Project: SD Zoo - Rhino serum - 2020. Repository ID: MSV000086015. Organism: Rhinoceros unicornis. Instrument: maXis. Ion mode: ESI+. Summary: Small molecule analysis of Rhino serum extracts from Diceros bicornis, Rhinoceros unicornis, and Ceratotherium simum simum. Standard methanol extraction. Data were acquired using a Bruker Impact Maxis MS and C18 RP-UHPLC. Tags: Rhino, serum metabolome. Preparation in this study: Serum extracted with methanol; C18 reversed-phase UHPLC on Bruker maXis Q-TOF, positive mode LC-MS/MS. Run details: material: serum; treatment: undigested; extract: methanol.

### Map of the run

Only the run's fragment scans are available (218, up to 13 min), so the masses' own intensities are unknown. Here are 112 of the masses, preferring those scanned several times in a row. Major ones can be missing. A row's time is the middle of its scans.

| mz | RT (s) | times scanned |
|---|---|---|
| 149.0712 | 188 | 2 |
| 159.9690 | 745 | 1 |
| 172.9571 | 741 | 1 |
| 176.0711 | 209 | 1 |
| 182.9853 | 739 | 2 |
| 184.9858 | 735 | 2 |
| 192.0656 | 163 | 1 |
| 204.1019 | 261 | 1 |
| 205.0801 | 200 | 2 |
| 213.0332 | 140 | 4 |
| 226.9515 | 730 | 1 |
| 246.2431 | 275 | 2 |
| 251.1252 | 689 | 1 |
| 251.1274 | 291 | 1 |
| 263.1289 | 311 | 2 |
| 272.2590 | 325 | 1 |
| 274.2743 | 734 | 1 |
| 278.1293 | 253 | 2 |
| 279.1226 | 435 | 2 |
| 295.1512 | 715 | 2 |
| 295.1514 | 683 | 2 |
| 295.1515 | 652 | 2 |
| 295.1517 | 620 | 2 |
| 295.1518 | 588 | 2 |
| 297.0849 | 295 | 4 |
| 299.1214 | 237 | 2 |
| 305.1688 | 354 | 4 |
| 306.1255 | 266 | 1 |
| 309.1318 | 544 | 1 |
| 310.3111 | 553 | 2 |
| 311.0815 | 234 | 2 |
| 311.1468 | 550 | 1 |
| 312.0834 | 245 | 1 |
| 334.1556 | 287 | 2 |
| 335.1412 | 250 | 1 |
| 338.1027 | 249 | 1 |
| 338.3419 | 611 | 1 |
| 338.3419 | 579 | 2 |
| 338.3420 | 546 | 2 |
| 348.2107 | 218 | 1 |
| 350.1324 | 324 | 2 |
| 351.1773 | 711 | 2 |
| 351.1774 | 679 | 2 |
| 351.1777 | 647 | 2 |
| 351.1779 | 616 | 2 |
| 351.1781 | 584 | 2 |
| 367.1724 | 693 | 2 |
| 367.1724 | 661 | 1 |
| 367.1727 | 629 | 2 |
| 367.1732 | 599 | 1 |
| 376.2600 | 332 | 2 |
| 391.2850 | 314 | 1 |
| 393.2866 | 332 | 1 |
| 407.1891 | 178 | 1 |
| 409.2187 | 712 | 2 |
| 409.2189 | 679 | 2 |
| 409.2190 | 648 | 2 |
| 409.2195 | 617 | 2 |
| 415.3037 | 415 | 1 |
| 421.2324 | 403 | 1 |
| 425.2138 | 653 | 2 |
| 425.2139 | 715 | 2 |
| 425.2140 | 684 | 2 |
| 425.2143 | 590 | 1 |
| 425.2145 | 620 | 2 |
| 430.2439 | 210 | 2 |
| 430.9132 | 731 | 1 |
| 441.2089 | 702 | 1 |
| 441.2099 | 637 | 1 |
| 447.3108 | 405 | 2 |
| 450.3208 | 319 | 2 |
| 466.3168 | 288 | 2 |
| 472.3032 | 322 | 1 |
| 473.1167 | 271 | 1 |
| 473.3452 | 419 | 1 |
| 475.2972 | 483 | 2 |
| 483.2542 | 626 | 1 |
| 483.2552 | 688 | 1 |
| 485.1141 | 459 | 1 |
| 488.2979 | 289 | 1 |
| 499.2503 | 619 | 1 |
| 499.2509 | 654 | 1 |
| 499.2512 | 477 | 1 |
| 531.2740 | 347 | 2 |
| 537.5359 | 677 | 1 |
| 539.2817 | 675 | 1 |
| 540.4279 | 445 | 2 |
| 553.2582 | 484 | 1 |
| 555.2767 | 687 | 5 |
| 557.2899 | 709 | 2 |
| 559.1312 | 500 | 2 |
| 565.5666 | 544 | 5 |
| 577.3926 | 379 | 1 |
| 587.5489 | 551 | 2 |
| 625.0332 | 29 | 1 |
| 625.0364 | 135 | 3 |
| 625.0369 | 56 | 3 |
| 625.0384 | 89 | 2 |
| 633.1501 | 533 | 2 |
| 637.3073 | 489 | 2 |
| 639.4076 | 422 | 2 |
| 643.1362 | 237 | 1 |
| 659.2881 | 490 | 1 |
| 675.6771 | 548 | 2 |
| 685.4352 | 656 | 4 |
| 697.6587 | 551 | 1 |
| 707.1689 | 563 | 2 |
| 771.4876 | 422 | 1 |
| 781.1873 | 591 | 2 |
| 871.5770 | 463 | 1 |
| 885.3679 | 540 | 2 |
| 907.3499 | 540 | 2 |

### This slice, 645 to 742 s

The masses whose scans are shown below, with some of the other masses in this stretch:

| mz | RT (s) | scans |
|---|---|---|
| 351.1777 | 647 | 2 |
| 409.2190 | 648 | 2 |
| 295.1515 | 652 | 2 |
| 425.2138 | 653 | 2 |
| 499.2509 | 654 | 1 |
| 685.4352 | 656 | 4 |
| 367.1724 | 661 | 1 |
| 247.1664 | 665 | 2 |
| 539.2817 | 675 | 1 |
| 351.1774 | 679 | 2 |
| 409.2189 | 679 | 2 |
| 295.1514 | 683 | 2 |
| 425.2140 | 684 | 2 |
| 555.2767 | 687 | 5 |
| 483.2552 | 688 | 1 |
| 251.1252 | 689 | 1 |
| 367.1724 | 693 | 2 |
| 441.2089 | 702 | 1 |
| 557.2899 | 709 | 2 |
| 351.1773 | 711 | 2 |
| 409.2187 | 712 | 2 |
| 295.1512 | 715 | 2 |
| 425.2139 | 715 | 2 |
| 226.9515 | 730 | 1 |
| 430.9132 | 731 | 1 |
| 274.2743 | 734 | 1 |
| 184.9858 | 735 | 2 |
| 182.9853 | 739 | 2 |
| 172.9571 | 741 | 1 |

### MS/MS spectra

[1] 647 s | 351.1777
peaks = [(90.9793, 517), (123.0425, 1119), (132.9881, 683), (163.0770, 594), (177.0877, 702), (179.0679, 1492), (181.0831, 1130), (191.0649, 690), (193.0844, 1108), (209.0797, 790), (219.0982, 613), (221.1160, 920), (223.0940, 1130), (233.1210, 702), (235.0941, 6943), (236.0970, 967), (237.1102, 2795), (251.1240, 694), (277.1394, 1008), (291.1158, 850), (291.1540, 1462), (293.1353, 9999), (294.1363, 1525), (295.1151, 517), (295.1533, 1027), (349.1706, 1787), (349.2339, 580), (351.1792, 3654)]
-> Ion C17H28NaO6+, likely [M+Na]+ of C17H28O6; structure open. A better scan would help confirm this.

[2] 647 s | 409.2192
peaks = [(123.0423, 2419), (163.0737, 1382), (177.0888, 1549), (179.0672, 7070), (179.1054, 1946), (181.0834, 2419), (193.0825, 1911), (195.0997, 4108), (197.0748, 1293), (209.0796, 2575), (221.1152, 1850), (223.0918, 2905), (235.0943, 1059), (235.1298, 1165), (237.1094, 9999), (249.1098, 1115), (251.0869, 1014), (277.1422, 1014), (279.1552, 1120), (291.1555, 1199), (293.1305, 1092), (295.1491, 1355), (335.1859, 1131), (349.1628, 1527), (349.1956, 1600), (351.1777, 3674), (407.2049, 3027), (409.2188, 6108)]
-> Ion C20H34NaO7+, likely [M+Na]+ of C20H34O7; structure open. A better scan would help confirm this.

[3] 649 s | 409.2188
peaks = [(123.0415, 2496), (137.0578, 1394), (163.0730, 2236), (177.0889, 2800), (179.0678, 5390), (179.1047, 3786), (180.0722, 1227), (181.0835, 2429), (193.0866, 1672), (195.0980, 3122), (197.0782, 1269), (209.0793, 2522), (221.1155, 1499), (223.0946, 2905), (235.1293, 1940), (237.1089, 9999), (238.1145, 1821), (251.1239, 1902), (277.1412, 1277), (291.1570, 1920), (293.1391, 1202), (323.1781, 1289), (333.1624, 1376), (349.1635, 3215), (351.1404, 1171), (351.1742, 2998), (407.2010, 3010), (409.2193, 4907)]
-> Tentative composition C20H34NaO7+. A better scan would help confirm this.

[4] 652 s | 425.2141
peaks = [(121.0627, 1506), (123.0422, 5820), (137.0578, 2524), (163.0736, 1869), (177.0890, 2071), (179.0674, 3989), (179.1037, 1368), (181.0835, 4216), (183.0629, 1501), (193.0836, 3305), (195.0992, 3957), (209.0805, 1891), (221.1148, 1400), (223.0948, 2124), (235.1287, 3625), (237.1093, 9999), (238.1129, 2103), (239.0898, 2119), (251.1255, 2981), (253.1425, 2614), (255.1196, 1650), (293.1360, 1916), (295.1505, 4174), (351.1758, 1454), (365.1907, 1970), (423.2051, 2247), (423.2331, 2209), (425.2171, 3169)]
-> Peaks explained: 195.0992 C9H16NaO3+, 193.0836 C9H14NaO3+, 181.0835 C8H14NaO3+, 123.0422 C5H8NaO2+. Ion C20H34NaO8+, likely [M+Na]+ of C20H34O8; structure open.

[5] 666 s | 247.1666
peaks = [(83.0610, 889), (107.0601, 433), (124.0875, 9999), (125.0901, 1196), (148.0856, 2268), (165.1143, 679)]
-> Assigned ions: 124.0875 C6H10N3+, 83.0610 C4H7N2+. Tentative composition C12H19N6+.

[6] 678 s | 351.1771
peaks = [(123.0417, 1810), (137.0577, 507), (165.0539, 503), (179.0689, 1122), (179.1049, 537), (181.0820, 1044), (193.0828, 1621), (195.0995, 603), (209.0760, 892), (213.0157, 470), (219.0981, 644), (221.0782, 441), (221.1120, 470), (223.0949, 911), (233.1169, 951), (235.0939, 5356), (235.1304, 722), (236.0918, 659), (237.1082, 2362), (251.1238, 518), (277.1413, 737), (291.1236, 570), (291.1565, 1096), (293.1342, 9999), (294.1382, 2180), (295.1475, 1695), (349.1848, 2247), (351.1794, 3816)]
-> Mass differences fit C2H4O2 to 291.1565. Tentative composition C17H28NaO6+. A better scan would help confirm this.

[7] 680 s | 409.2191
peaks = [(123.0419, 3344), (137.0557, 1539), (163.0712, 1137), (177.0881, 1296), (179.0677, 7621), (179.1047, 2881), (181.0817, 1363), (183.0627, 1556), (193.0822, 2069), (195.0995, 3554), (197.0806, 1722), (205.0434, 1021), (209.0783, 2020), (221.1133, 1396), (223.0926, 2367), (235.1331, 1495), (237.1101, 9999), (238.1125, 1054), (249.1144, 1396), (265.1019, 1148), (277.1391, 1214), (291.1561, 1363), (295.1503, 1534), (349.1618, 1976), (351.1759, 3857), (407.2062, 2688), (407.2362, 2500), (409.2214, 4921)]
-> Tentative composition C20H34NaO7+. This spectrum alone may not be enough to confirm it.

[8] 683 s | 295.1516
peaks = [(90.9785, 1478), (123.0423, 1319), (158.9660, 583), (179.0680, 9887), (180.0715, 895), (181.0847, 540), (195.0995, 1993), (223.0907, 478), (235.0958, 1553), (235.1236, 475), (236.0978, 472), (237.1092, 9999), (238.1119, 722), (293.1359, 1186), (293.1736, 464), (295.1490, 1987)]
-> Formula: undetermined. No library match.

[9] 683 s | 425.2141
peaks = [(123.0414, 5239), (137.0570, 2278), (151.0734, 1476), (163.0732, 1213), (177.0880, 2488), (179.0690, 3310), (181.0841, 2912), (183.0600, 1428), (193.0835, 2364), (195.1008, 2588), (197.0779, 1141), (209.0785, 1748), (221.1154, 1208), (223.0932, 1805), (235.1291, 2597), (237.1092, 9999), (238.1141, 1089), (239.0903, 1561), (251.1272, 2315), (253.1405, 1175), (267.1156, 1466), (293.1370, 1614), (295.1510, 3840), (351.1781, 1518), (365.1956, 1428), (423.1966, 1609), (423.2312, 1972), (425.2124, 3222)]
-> Ion C20H34NaO8+, likely [M+Na]+ of C20H34O8; structure open.

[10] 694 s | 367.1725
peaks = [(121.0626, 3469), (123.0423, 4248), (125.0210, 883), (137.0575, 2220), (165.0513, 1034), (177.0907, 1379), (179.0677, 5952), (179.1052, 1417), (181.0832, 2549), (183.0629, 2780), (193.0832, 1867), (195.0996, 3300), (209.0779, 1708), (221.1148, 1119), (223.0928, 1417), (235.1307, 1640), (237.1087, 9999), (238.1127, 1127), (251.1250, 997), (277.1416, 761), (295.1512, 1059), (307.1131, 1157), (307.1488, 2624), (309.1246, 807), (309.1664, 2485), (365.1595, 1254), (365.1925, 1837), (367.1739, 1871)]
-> Mass differences fit C5H8O4 to 235.1307, C6H10O4 to 221.1148. Tentative composition C17H28NaO7+. This spectrum alone may not be enough to confirm it.

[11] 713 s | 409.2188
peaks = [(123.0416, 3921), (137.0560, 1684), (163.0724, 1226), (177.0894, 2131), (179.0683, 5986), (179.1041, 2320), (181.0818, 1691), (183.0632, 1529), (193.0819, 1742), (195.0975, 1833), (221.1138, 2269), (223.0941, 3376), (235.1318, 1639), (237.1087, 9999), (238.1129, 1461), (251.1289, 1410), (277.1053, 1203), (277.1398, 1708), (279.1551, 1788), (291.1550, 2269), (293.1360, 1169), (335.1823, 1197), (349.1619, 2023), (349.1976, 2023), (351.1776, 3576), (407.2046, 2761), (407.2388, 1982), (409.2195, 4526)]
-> Mass differences fit C2H4O2 to 349.1976. Formula: undetermined. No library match.

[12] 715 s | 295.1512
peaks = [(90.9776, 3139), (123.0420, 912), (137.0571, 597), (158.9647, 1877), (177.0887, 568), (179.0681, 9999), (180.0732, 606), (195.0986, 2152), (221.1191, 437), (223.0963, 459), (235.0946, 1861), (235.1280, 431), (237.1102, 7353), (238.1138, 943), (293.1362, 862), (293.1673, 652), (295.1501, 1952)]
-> Assigned ions: 237.1102 C11H18NaO4+, 235.0946 C11H16NaO4+, 179.0681 C8H12NaO3+. Tentative composition C14H24NaO5+.
Possible structures for C14H24O5 [M+Na]+ (probability): 1,2-bis[(4S)-2,2-dimethyl-1,3-dioxolan-4-yl]but-3-en-2-ol, C=CC(O)(CC1COC(C)(C)O1)C1COC(C)(C)O1, p=0.16; something else, p=0.84

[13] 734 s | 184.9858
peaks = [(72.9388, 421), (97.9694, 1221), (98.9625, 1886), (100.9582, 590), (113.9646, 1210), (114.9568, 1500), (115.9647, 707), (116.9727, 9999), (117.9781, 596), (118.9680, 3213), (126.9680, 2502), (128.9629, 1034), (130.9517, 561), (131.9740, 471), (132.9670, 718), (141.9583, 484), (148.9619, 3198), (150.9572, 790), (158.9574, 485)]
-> Reads as inorganic or metal-containing ion.

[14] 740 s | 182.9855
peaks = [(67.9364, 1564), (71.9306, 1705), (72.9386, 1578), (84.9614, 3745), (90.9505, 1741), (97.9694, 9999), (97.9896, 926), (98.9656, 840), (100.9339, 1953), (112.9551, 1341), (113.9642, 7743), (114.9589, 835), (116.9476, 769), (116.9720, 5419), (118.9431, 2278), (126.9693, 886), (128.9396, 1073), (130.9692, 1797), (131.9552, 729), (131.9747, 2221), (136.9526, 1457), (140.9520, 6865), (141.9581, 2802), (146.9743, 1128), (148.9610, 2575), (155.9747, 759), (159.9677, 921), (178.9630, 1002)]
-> Reads as inorganic or metal-containing ion.

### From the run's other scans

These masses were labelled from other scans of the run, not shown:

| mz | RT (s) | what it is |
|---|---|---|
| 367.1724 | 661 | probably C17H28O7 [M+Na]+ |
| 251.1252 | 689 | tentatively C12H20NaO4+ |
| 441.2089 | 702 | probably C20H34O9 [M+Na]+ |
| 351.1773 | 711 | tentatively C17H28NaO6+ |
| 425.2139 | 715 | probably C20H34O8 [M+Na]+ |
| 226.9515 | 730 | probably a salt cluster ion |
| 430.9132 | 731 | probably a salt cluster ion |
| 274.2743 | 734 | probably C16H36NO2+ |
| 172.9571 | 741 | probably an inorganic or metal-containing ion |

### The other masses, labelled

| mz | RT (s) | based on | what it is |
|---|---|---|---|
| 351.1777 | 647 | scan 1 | probably C17H28O6 [M+Na]+ |
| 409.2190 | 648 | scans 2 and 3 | probably C20H34O7 [M+Na]+ |
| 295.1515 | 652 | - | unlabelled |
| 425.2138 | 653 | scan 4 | probably C20H34O8 [M+Na]+ |
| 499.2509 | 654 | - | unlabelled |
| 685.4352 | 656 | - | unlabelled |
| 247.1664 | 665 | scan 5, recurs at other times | tentatively C12H19N6+ (perhaps background, or a peak's tail) |
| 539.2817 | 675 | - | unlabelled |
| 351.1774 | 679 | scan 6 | tentatively C17H28NaO6+ |
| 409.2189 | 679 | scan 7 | tentatively C20H34NaO7+ |
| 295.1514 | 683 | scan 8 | unlabelled |
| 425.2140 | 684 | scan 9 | probably C20H34O8 [M+Na]+ |
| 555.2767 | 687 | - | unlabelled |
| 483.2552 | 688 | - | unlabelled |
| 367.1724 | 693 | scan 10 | tentatively C17H28NaO7+ |
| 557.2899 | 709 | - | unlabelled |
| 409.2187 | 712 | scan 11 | unlabelled |
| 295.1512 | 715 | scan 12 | tentatively C14H24NaO5+ |
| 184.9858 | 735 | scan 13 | probably an inorganic or metal-containing ion |
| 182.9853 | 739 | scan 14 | probably an inorganic or metal-containing ion |